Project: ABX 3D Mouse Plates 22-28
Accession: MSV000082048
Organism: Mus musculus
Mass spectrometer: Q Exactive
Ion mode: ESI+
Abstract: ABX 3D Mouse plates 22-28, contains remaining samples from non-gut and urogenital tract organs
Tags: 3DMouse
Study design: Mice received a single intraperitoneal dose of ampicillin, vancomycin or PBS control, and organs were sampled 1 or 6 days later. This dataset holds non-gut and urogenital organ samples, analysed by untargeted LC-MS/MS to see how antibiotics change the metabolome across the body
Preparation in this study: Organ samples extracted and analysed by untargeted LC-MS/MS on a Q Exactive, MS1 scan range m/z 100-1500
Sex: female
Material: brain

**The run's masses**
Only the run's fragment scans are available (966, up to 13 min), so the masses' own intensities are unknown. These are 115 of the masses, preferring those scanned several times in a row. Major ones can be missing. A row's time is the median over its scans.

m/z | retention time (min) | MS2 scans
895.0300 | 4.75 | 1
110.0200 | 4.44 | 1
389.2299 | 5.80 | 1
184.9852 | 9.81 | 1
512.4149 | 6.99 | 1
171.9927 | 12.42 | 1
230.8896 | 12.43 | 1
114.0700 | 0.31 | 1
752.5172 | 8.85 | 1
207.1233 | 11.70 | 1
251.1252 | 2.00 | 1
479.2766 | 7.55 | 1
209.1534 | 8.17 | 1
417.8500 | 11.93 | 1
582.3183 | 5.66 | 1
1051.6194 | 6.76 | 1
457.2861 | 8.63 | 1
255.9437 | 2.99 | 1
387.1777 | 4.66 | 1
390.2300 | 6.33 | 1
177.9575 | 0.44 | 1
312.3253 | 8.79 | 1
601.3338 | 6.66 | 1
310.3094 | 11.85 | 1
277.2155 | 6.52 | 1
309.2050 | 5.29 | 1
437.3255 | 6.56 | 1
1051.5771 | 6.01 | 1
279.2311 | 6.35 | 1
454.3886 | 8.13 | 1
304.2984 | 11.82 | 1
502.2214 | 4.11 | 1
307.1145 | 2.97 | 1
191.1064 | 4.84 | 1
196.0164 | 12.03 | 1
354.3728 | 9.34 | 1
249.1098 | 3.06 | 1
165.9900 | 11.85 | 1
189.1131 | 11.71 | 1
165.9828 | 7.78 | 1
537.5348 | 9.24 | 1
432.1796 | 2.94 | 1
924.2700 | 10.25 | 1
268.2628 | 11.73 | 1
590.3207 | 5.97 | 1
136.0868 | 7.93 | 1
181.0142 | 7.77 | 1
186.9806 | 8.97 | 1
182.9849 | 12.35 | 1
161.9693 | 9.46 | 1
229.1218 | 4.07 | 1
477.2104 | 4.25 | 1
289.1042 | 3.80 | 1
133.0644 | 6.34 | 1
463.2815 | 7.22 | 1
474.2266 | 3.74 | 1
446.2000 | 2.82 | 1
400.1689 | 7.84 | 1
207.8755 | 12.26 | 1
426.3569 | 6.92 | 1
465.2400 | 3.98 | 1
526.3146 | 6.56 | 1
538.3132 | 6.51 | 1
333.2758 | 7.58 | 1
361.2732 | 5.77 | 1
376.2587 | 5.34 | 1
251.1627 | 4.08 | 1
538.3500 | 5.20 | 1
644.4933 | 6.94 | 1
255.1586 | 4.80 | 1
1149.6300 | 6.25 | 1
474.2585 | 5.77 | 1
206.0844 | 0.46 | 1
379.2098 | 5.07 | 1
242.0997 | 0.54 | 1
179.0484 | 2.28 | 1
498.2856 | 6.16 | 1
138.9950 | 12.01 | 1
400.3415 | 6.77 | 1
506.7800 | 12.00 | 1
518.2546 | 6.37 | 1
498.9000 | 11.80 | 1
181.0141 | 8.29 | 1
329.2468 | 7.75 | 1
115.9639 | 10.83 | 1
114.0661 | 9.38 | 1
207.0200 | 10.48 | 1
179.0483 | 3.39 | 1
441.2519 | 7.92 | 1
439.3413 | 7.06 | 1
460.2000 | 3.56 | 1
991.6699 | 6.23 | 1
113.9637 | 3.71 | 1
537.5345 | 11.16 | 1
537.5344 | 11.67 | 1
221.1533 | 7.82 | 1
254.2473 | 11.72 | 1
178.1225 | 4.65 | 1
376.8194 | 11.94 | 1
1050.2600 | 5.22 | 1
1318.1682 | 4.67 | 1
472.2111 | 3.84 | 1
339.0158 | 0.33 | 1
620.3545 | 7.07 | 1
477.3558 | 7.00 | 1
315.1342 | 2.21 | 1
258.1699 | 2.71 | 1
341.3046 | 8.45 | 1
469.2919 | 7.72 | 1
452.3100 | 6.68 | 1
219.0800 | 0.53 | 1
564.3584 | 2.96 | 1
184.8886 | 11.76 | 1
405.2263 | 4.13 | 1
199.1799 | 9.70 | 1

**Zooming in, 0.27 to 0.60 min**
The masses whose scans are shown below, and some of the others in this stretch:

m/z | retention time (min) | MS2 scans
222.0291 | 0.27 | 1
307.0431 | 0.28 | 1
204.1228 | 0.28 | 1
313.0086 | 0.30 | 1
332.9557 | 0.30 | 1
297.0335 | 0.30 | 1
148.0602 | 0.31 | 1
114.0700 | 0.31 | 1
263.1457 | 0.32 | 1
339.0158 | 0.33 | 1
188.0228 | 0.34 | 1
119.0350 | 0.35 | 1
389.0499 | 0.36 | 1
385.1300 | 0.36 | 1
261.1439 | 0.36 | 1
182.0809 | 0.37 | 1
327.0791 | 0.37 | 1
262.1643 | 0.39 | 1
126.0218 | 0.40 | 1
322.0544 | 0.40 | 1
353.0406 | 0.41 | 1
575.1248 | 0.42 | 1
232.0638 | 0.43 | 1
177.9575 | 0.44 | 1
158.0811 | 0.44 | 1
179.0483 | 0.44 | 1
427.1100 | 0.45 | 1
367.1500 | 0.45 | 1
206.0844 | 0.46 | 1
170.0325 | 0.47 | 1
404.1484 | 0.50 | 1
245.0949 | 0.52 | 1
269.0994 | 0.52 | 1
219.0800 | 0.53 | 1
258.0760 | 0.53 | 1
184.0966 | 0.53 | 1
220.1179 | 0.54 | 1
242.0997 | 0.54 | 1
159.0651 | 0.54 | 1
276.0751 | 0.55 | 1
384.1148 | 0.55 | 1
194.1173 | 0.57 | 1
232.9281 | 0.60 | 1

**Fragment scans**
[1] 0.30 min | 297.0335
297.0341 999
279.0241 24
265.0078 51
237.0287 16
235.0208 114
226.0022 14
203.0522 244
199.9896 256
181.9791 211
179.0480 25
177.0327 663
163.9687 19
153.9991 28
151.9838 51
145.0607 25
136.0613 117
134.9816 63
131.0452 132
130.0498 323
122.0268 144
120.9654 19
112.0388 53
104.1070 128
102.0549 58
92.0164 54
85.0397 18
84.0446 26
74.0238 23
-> Tentative composition C7H15NaO9P+. This ion alone may not settle the call.

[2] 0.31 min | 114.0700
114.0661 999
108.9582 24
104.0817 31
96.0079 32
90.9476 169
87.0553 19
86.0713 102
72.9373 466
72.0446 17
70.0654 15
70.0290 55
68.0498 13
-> No annotation.

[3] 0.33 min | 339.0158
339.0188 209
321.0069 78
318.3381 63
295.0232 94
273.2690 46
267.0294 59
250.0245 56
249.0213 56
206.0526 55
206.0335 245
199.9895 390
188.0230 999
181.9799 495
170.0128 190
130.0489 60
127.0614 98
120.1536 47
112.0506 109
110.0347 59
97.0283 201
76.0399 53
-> Fragments with one fitting formula: 112.0506 C4H6N3O+, 110.0347 C4H4N3O+, 97.0283 C5H5O2+.

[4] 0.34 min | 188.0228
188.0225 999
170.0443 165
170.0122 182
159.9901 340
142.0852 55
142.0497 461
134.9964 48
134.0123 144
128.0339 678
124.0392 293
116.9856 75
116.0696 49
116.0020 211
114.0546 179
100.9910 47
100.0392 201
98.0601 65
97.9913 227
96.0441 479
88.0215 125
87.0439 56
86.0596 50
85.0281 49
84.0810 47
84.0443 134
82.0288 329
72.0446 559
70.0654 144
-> Mass differences fit H2O to 170.0122. Fragments with one fitting formula: 128.0339 C5H6NO3+, 124.0392 C6H6NO2+, 114.0546 C5H8NO2+, 100.0392 C4H6NO2+, 96.0441 C5H6NO+, 85.0281 C4H5O2+, 84.0443 C4H6NO+, 82.0288 C4H4NO+, 72.0446 C3H6NO+. Often a marker: 84.0443 (glutamate or glutamine fragment); isomers are possible.

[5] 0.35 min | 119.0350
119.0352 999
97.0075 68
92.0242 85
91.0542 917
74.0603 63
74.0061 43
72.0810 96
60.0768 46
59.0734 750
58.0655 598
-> Tentative composition C5H3N4+. This ion alone may not settle the call.

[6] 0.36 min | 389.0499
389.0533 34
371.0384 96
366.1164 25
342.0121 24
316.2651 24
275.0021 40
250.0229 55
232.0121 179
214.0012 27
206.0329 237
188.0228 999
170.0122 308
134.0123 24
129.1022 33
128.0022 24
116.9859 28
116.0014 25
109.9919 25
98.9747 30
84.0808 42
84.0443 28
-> Formula candidates: C12H14N4O9P+ 0.15.

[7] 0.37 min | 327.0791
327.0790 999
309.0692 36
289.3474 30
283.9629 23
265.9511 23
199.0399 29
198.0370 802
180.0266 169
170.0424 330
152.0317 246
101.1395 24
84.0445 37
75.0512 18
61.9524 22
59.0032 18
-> [M+Na]+ of C11H16N2O8; probably spaglumic acid, CC(=O)NC(CC(=O)O)C(=O)NC(CCC(=O)O)C(=O)O or a near isomer. (p = 0.82). Likely class: Carboxylic acids and derivatives.
Assigned peaks: 84.0445 C4H6NO+; 152.0317 C5H7NNaO3+; 170.0424 C5H9NNaO4+; 180.0266 C6H7NNaO4+; 198.0370 C6H9NNaO5+; 309.0692 C11H14N2NaO7+; 327.0790 precursor

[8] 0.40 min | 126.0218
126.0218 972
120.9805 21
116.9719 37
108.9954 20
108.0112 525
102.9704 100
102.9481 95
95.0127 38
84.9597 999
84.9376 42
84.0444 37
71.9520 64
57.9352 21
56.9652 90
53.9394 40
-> Taurine, NCCS(=O)(=O)O; C2H7NO3S, [M+H]+. No standard was run.

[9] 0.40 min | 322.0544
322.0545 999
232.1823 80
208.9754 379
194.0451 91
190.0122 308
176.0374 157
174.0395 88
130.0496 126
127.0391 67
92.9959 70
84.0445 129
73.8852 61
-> Mass differences fit C5H8O4 to 190.0122. Fragments with one fitting formula: 174.0395 C6H8NO5+, 130.0496 C5H8NO3+, 127.0391 C6H7O3+, 84.0445 C4H6NO+. Often a marker: 84.0445 (glutamate or glutamine fragment); isomers are possible.

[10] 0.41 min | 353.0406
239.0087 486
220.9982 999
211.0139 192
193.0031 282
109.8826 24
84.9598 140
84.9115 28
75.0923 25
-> Mass differences fit C5H8O4 to 220.9982. Formula candidates: C9H15N4O7P2+ 0.48.

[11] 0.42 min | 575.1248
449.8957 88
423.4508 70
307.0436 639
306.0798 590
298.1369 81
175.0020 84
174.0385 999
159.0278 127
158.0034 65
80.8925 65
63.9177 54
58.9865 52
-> Unknown.

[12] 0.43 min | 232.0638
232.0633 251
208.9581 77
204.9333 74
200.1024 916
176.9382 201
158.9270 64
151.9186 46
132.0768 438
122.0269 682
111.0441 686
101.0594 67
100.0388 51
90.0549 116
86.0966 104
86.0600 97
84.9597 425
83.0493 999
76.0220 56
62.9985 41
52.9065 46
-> Fragments with one fitting formula: 111.0441 C6H7O2+, 101.0594 C5H9O2+, 100.0388 C4H6NO2+, 90.0549 C3H8NO2+, 86.0966 C5H12N+, 86.0600 C4H8NO+, 83.0493 C5H7O+.

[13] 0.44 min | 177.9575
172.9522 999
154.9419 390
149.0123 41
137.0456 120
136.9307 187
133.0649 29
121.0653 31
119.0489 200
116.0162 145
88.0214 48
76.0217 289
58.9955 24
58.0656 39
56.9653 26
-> Reads as inorganic or metal-containing ion. (p = 0.80)

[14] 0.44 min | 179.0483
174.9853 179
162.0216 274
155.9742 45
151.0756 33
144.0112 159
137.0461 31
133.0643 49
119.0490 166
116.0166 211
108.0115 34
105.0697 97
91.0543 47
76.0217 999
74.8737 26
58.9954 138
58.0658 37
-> [M+H]+ of C5H10N2O3S; probably Cys-gly, NC(CS)C(=O)NCC(=O)O or a near isomer. (p = 0.77).
Possible structures for C5H10N2O3S [M+H]+ (probability): Cys-gly, NC(CS)C(=O)NCC(=O)O, p=0.43; something else, p=0.57
Assigned peaks: 58.9954 C2H3S+; 76.0217 C2H6NS+; 116.0166 C4H6NOS+; 144.0112 C5H6NO2S+; 162.0216 C5H8NO3S+

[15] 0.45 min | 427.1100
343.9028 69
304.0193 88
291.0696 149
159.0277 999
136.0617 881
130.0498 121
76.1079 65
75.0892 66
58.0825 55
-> Fragments with one fitting formula: 136.0617 C5H6N5+, 130.0498 C5H8NO3+. Often a marker: 136.0617 (protonated adenine); isomers are possible.

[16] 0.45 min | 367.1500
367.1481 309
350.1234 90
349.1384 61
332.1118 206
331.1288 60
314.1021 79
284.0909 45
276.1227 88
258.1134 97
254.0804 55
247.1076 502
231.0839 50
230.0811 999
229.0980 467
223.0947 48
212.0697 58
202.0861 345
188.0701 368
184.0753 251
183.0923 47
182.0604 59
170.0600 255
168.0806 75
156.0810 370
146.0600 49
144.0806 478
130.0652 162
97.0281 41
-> [M+H]+ of C17H22N2O7; probably 1-beta-D-Glucopyranosyl-L-tryptophan, NC(Cc1cn(C2OC(CO)C(O)C(O)C2O)c2ccccc12)C(=O)O or a near isomer. (p = 0.74).
Assigned peaks: 97.0281 C5H5O2+; 130.0652 C9H8N+; 144.0806 C10H10N+; 146.0600 C9H8NO+; 156.0810 C11H10N+; 168.0806 C12H10N+; 170.0600 C11H8NO+; 182.0604 C12H8NO+; 183.0923 C12H11N2+; 184.0753 C12H10NO+; 188.0701 C11H10NO2+; 202.0861 C12H12NO2+; 230.0811 C13H12NO3+; 247.1076 C13H15N2O3+; 254.0804 C15H12NO3+; 276.1227 C15H18NO4+; 284.0909 C16H14NO4+; 314.1021 C17H16NO5+; 331.1288 C17H19N2O5+; 332.1118 C17H18NO6+; 349.1384 C17H21N2O6+; 350.1234 C17H20NO7+; 367.1481 precursor

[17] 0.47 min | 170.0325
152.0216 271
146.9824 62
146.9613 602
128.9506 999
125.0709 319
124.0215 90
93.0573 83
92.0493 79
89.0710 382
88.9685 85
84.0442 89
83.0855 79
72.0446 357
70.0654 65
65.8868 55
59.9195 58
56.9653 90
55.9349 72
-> Reads as inorganic or metal-containing ion. (p = 0.80)

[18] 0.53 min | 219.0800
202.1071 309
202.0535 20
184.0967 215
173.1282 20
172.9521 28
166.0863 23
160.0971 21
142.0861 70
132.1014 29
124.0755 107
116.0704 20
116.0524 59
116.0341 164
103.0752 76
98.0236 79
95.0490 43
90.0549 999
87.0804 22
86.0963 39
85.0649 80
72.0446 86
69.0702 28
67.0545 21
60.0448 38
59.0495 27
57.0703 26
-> Ion C8H15N2O3S+, likely [M+H]+ of C8H14N2O3S; structure open. This scan alone may not settle the call. (p = 0.80).
Assigned peaks: 72.0446 C3H6NO+; 85.0649 C5H9O+; 90.0549 C3H8NO2+; 95.0490 C6H7O+; 98.0236 C4H4NO2+; 103.0752 C5H11O2+; 116.0341 C4H6NO3+; 116.0524 C5H10NS+; 124.0755 C7H10NO+; 142.0861 C7H12NO2+

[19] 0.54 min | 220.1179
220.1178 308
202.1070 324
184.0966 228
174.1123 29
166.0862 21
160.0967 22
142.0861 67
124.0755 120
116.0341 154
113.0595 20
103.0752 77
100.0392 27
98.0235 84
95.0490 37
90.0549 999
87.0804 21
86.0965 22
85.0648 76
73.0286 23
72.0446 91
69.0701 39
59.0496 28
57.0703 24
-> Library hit: pantothenic acid; C9H17NO5; [M+H]+; CC(C)(CO)C(O)C(=O)NCCC(=O)O.
Assigned peaks: 57.0703 C4H9+; 59.0496 C3H7O+; 69.0701 C5H9+; 72.0446 C3H6NO+; 73.0286 C3H5O2+; 85.0648 C5H9O+; 86.0965 C5H12N+; 87.0804 C5H11O+; 90.0549 C3H8NO2+; 95.0490 C6H7O+; 98.0235 C4H4NO2+; 100.0392 C4H6NO2+; 103.0752 C5H11O2+ from *C(O)C(C)(C)CO; 113.0595 C6H9O2+; 116.0341 C4H6NO3+ from *C(=O)NCCC(=O)O; 124.0755 C7H10NO+; 142.0861 C7H12NO2+; 160.0967 C7H14NO3+ from *CNC(=O)C(O)C(C)(C)CO; 166.0862 C9H12NO2+; 174.1123 C8H16NO3+; 184.0966 C9H14NO3+; 202.1070 C9H16NO4+; 220.1178 precursor

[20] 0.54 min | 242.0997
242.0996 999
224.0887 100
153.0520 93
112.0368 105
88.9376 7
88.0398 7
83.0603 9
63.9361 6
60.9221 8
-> Elutes with scan 19, and together they fit one molecule, C9H17NO5, as [M+H]+ there and [M+Na]+ here. [M+Na]+ of C9H17NO5, probably pantothenic acid, CC(C)(CO)C(O)C(=O)NCCC(=O)O. (p = 0.85).
Possible structures for C9H17NO5 [M+Na]+ (probability): pantothenic acid, CC(C)(CO)C(O)C(=O)NCCC(=O)O, p=0.85; something else, p=0.15
Assigned peaks: 88.0398 C3H6NO2+; 112.0368 C3H7NNaO2+; 153.0520 C6H10NaO3+; 224.0887 C9H15NNaO4+; 242.0996 precursor

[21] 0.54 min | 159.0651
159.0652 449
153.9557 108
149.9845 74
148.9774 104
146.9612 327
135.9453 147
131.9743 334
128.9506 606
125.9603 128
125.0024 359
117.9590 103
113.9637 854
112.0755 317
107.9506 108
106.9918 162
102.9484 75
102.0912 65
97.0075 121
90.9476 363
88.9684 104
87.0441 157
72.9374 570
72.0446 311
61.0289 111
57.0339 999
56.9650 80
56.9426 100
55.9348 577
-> Tentative composition C7H11O4+. Some main peaks are unassigned, so the spectrum may be mixed.

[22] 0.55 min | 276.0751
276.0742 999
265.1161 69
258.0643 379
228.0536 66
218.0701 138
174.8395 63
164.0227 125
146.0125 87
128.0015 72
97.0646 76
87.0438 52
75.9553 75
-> Reads as metal adduct ion. (p = 0.73)

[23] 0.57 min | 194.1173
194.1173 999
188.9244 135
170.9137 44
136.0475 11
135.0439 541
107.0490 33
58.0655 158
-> [M]+ of C11H16NO2; a weak lead is (4-carboxyphenyl)methyl-trimethylazanium, C[N+](C)(C)Cc1ccc(C(=O)O)cc1 or something close to it. (p = 0.52). Likely class: Benzene and substituted derivatives.
Possible structures for C11H16NO2 [M]+ (probability): (4-carboxyphenyl)methyl-trimethylazanium, C[N+](C)(C)Cc1ccc(C(=O)O)cc1, p=0.39; (3-carboxyphenyl)methyl-trimethylazanium, C[N+](C)(C)Cc1cccc(C(=O)O)c1, p=0.03; something else, p=0.58
Assigned peaks: 58.0655 C3H8N+; 107.0490 C7H7O+; 135.0439 C8H7O2+; 194.1173 precursor

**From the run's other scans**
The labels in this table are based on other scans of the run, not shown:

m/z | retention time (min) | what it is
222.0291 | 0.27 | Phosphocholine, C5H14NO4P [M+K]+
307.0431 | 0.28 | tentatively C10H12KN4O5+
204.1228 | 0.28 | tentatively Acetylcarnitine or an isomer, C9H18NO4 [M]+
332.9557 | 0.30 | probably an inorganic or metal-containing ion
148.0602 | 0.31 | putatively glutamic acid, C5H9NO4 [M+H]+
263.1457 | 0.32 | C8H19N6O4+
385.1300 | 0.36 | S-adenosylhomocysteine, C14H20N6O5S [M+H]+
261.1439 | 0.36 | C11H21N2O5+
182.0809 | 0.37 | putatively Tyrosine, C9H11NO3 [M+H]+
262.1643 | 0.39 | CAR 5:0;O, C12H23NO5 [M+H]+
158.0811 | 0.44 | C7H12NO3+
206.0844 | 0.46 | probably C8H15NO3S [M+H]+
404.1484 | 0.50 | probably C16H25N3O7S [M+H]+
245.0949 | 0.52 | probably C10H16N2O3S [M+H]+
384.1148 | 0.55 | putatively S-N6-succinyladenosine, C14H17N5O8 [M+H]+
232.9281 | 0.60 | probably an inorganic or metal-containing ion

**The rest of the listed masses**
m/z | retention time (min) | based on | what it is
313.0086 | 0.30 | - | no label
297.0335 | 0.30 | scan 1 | tentatively C7H15NaO9P+
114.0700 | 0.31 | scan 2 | no label
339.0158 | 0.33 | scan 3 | no label
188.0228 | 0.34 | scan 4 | no label
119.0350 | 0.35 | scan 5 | tentatively C5H3N4+
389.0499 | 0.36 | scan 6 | no label
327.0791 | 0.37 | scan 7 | likely spaglumic acid or an isomer, C11H16N2O8 [M+Na]+
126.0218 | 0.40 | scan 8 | likely Taurine, C2H7NO3S [M+H]+
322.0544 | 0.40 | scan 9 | no label
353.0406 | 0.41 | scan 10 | no label
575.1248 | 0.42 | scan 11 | no label
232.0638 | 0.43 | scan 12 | no label
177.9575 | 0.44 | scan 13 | probably an inorganic or metal-containing ion
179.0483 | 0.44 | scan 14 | likely Cys-gly or an isomer, C5H10N2O3S [M+H]+
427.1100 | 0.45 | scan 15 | no label
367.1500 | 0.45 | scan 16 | likely 1-beta-D-Glucopyranosyl-L-tryptophan or an isomer, C17H22N2O7 [M+H]+
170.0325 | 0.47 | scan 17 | probably an inorganic or metal-containing ion
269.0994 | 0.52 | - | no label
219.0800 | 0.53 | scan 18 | probably C8H14N2O3S [M+H]+
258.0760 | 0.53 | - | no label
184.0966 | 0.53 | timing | probably [M+H-2H2O]+ of the molecule that gives 220.1179 (putatively pantothenic acid)
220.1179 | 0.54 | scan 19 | putatively pantothenic acid, C9H17NO5 [M+H]+
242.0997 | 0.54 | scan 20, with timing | probably [M+Na]+ of the molecule that gives 220.1179 (putatively pantothenic acid)
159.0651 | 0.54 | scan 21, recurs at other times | tentatively C7H11O4+ (the spectrum may be mixed) (perhaps background, or a peak's tail)
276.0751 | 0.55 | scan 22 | probably a metal adduct ion
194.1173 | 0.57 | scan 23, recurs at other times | tentatively (4-carboxyphenyl)methyl-trimethylazanium or an isomer, C11H16NO2 [M]+, usually a lab contaminant (perhaps background, or a peak's tail)

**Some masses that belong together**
- At 0.54 min, 3 masses probably come from one molecule, putatively pantothenic acid (C9H17NO5): 220.1179 [M+H]+, 242.0997 [M+Na]+ and 184.0966 [M+H-2H2O]+.